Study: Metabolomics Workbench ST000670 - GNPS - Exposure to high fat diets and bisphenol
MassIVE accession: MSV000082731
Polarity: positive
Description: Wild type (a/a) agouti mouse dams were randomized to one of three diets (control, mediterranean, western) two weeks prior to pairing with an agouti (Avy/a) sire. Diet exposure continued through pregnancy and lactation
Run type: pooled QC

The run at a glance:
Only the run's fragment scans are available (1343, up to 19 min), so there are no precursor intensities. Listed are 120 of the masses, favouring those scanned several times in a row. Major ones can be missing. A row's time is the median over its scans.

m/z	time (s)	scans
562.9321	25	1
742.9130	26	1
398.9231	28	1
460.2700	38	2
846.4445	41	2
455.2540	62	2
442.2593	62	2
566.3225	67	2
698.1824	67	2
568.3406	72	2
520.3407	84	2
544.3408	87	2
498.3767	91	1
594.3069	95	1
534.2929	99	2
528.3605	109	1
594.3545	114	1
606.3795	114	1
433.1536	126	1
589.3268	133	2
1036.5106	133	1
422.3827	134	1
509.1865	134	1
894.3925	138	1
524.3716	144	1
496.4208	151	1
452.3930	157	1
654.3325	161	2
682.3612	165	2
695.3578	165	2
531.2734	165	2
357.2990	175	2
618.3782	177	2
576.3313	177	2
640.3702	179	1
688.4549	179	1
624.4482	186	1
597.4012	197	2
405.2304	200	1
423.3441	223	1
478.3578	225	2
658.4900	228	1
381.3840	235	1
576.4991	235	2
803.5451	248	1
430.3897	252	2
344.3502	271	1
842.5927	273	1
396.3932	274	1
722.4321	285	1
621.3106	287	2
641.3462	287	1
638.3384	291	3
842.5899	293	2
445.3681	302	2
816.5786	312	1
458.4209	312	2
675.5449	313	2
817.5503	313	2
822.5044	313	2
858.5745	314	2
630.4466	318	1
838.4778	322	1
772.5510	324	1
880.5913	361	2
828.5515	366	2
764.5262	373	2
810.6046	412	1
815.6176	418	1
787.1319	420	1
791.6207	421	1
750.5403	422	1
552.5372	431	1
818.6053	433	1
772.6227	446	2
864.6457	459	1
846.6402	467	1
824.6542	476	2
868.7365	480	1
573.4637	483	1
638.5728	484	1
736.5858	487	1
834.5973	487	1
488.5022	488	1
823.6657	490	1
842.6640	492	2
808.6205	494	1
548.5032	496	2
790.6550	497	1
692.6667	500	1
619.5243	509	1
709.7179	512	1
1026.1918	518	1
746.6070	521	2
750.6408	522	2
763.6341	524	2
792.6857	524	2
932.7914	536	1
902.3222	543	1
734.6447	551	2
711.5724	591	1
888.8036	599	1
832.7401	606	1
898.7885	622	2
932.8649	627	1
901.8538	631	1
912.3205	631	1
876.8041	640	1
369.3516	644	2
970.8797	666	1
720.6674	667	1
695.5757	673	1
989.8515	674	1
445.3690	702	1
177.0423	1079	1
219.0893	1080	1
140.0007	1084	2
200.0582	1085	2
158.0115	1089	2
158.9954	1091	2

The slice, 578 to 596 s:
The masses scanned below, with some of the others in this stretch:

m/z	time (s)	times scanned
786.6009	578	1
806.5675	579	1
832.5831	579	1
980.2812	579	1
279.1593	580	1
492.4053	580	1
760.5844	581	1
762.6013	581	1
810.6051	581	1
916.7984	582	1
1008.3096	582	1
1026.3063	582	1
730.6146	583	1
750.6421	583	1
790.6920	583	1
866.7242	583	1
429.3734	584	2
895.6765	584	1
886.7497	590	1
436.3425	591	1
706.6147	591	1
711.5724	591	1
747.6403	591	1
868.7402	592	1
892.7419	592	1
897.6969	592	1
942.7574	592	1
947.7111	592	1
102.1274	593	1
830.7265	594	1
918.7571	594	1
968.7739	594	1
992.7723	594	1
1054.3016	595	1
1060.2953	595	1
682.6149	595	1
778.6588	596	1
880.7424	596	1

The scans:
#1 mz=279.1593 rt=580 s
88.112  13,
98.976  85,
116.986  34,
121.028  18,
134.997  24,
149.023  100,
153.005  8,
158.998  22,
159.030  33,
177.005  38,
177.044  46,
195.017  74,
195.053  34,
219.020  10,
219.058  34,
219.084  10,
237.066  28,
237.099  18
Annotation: C16H23O4+; most likely C16H22O4 as [M+H]+. No structure assigned. Much of the strong signal is not assigned to this ion.

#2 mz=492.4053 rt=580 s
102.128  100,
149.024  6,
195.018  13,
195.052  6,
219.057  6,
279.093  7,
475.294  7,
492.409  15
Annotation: Best ion formula, uncertain: C30H54NO4+. This scan alone may not settle the call. Estimated probability 0.78.
Peak assignments:
  492.409: precursor
  149.024: C8H5O3+
  102.128: C6H16N+

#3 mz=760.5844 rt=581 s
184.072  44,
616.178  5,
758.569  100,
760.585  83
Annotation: The ion is C42H83NO8P+.

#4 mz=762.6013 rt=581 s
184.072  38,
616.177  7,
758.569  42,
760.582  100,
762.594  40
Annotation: The ion is C42H85NO8P+.

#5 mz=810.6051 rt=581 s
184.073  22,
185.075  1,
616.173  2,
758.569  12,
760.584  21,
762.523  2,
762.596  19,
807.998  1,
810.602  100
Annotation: Fragments are those of a phosphatidylcholine. Mass fits PC 38:4, C46H84NO8P, as [M+H]+.
Peak assignments:
  810.602: precursor
  760.584: C42H83NO8P+ loss of C4H2
  758.569: C42H81NO8P+ loss of C4H4
  184.073: C5H15NO4P+

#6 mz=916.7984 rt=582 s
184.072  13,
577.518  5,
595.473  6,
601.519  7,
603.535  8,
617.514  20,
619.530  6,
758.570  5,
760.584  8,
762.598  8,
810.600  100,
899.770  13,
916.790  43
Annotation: Best ion formula, uncertain: C57H106NO7+. This scan alone may not settle the call.

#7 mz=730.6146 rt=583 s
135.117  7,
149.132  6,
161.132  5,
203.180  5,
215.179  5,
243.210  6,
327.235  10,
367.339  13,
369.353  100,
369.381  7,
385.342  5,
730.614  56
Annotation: Probably CE 22:6;O, C49H76O3, as [M+NH4]+. Estimated probability 0.78.
Peak assignments:
  730.614: precursor
  369.353: C27H45+
  243.210: C18H27+
  215.179: C16H23+
  203.180: C15H23+
  161.132: C12H17+
  149.132: C11H17+
  135.117: C10H15+

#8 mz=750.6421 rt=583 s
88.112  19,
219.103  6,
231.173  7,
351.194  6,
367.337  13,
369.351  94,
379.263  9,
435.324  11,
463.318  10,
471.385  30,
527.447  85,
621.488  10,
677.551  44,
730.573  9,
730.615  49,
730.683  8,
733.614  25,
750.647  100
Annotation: Candidate ion formulas, none certain: C49H84NO4+ 0.65. Under C49H84NO4+: fragments: 733.614 C49H81O4+, 677.551 C45H73O4+, 621.488 C41H65O4+, 527.447 C35H59O3+, 471.385 C31H51O3+, 435.324 C30H43O2+, 379.263 C26H35O2+, 369.351 C27H45+, 367.337 C27H43+, 351.194 C23H27O3+, 231.173 C16H23O+, 219.103 C13H15O3+. Neutral losses: NH3 to 733.614.

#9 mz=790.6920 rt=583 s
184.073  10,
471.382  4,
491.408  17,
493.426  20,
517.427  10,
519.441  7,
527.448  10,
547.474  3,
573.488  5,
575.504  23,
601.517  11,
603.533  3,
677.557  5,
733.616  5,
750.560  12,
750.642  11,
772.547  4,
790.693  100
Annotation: Formula only (level 4): ion C49H92NO6+; adduct uncertain.
Peak assignments:
  790.693: precursor
  603.533: C39H71O4+
  601.517: C39H69O4+
  575.504: C37H67O4+
  573.488: C37H65O4+
  547.474: C35H63O4+
  519.441: C33H59O4+
  517.427: C33H57O4+
  493.426: C31H57O4+
  491.408: C31H55O4+

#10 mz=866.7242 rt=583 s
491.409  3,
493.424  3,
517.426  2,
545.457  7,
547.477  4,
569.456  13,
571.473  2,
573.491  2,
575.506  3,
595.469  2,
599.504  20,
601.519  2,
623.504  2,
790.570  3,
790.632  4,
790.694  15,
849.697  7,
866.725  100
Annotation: The ion is C55H96NO6+. Estimated probability 0.98. Class: Glycerolipids.
Peak assignments:
  866.725: precursor
  849.697: C55H93O6+ loss of NH3
  790.694: C49H92NO6+ loss of C6H4
  623.504: C41H67O4+
  601.519: C39H69O4+
  599.504: C39H67O4+
  595.469: C39H63O4+
  575.506: C37H67O4+
  571.473: C37H63O4+
  569.456: C37H61O4+
  545.457: C35H61O4+
  517.426: C33H57O4+
  493.424: C31H57O4+
  491.409: C31H55O4+

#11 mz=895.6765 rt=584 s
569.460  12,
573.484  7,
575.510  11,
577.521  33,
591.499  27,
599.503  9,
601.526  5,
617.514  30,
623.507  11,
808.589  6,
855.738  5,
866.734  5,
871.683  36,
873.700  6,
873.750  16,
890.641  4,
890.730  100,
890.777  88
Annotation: Best ion formula, uncertain: C57H92NaO6+. This ion alone may not settle the call.

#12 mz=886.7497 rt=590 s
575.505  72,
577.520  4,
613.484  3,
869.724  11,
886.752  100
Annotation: Best ion formula, uncertain: C55H100NO7+.
Peak assignments:
  886.752: precursor
  869.724: C55H97O7+ loss of NH3
  613.484: C39H65O5+
  577.520: C37H69O4+
  575.505: C37H67O4+

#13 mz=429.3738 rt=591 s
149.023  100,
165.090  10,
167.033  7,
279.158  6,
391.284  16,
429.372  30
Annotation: The ion is C29H49O2+. This scan alone may not settle the call. Much of the strong signal is not assigned to this ion.

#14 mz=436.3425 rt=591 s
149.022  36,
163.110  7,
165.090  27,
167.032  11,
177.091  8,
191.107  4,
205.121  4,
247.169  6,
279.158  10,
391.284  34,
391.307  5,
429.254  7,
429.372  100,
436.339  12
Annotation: The ion is C26H46NO4+. This scan alone may not settle the call.

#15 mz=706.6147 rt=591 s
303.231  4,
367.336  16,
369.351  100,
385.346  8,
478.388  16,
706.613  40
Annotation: Lipid CE 20:4;O (C47H76O3, [M+NH4]+); chains and positions are not fixed. Estimated probability 0.96.
Peak assignments:
  706.613: precursor
  385.346: C27H45O+
  369.351: C27H45+
  367.336: C27H43+
  303.231: C20H31O2+

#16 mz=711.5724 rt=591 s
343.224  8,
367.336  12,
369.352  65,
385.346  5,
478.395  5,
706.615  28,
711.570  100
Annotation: Appears at about the same time as scan 15, and the two masses fit one molecule, C47H76O3, as [M+NH4]+ there and [M+Na]+ here. Probably CE 20:4;O, C47H76O3, as [M+Na]+. Estimated probability 0.81.
Peak assignments:
  711.570: precursor
  343.224: C20H32NaO3+

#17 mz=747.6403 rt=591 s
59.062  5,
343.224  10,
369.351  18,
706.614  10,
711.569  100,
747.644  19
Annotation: The ion is C49H83N2O3+. This ion alone may not settle the call. Much of the strong signal is not assigned to this ion.

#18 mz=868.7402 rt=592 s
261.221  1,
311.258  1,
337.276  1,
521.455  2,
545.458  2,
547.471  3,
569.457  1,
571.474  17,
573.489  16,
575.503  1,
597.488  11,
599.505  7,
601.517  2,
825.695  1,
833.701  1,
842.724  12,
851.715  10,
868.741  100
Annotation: The ion is C55H98NO6+. Estimated probability 1.00.
Peak assignments:
  868.741: precursor
  851.715: C55H95O6+ loss of NH3
  842.724: C53H96NO6+ loss of C2H2
  833.701: C55H93O5+ loss of H2O + NH3
  825.695: C53H93O6+ loss of C2H5N
  601.517: C39H69O4+
  599.505: C39H67O4+
  597.488: C39H65O4+
  575.503: C37H67O4+
  573.489: C37H65O4+
  571.474: C37H63O4+
  569.457: C37H61O4+
  547.471: C35H63O4+
  545.458: C35H61O4+
  521.455: C33H61O4+
  337.276: C21H37O3+
  311.258: C19H35O3+
  261.221: C18H29O+

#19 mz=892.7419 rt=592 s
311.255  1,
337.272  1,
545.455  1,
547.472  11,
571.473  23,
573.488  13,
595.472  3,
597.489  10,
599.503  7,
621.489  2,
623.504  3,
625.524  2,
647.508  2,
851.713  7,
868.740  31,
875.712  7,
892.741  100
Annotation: The ion is C57H98NO6+. Estimated probability 0.99.
Peak assignments:
  892.741: precursor
  875.712: C57H95O6+ loss of NH3
  851.713: C55H95O6+ loss of C2H3N
  647.508: C43H67O4+
  625.524: C41H69O4+
  623.504: C41H67O4+
  621.489: C41H65O4+
  599.503: C39H67O4+
  597.489: C39H65O4+
  595.472: C39H63O4+
  573.488: C37H65O4+
  571.473: C37H63O4+
  547.472: C35H63O4+
  545.455: C35H61O4+
  337.272: C21H37O3+

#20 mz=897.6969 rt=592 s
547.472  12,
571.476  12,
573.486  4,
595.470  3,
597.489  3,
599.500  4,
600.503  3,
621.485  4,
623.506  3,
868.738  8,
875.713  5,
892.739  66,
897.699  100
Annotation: The ion is C57H94NaO6+.

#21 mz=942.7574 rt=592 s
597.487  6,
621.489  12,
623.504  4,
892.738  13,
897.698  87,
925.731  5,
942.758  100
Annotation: Best ion formula, uncertain: C61H100NO6+.
Peak assignments:
  942.758: precursor
  925.731: C61H97O6+ loss of NH3
  897.698: C59H93O6+ loss of C2H7N
  892.738: C57H98NO6+ loss of C4H2
  623.504: C41H67O4+
  621.489: C41H65O4+
  597.487: C39H65O4+

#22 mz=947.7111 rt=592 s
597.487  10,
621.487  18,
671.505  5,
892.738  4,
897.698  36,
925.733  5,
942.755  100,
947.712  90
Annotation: Best ion formula, uncertain: C61H96NaO6+.

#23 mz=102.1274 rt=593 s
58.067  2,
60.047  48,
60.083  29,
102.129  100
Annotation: Best ion formula, uncertain: C6H16N+.

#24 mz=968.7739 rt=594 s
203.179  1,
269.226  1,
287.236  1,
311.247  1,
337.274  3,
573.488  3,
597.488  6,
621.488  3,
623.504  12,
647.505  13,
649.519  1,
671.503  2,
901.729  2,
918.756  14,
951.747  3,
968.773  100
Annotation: The ion is C63H102NO6+. Estimated probability 1.00.
Peak assignments:
  968.773: precursor
  951.747: C63H99O6+ loss of NH3
  918.756: C59H100NO6+ loss of C4H2
  901.729: C59H97O6+ loss of C4H5N
  671.503: C45H67O4+
  649.519: C43H69O4+
  647.505: C43H67O4+
  623.504: C41H67O4+
  621.488: C41H65O4+
  597.488: C39H65O4+
  573.488: C37H65O4+
  337.274: C21H37O3+
  287.236: C20H31O+
  269.226: C20H29+
  203.179: C15H23+

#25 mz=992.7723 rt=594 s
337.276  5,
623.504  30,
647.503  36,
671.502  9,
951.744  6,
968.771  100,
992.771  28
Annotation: The ion is C65H102NO6+.

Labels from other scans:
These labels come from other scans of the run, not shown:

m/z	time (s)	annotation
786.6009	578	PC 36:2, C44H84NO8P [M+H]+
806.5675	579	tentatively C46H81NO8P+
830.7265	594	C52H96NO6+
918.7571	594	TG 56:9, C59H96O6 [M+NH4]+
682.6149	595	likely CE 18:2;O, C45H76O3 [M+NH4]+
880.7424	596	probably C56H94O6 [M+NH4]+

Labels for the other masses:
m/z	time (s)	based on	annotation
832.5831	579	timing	probably [M+Na]+ of the molecule that gives 810.6051 (PC 38:4)
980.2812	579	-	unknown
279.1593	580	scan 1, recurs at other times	probably C16H22O4 [M+H]+ (the spectrum may be mixed) (perhaps background, or a peak's tail)
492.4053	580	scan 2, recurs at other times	tentatively C30H54NO4+ (perhaps background, or a peak's tail)
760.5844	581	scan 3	probably C42H83NO8P+
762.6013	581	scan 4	probably C42H85NO8P+
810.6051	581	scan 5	PC 38:4, C46H84NO8P [M+H]+
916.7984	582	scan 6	tentatively C57H106NO7+
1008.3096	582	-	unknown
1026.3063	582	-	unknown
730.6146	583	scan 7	likely CE 22:6;O, C49H76O3 [M+NH4]+
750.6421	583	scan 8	unknown
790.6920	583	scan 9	C49H92NO6+
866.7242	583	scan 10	C55H96NO6+
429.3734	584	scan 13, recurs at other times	probably C29H49O2+ (the spectrum may be mixed) (perhaps background, or a peak's tail)
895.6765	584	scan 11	tentatively C57H92NaO6+
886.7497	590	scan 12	tentatively C55H100NO7+
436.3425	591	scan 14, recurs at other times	probably C26H46NO4+ (perhaps background, or a peak's tail)
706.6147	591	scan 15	CE 20:4;O, C47H76O3 [M+NH4]+
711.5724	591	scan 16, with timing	probably [M+Na]+ of the molecule that gives 706.6147 (CE 20:4;O)
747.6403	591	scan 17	probably C49H83N2O3+ (the spectrum may be mixed)
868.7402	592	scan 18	C55H98NO6+
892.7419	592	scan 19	C57H98NO6+
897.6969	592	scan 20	probably C57H94NaO6+
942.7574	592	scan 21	tentatively C61H100NO6+
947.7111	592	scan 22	tentatively C61H96NaO6+
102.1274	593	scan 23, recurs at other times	tentatively C6H16N+ (perhaps background, or a peak's tail)
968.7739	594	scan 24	C63H102NO6+
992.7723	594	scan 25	probably C65H102NO6+
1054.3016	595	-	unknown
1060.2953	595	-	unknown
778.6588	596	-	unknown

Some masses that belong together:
- At 581 s, 2 masses probably come from one molecule, PC 38:4 (C46H84NO8P): 810.6051 [M+H]+ and 832.5831 [M+Na]+.
- At 591 s, 2 masses probably come from one molecule, CE 20:4;O (C47H76O3): 706.6147 [M+NH4]+ and 711.5724 [M+Na]+.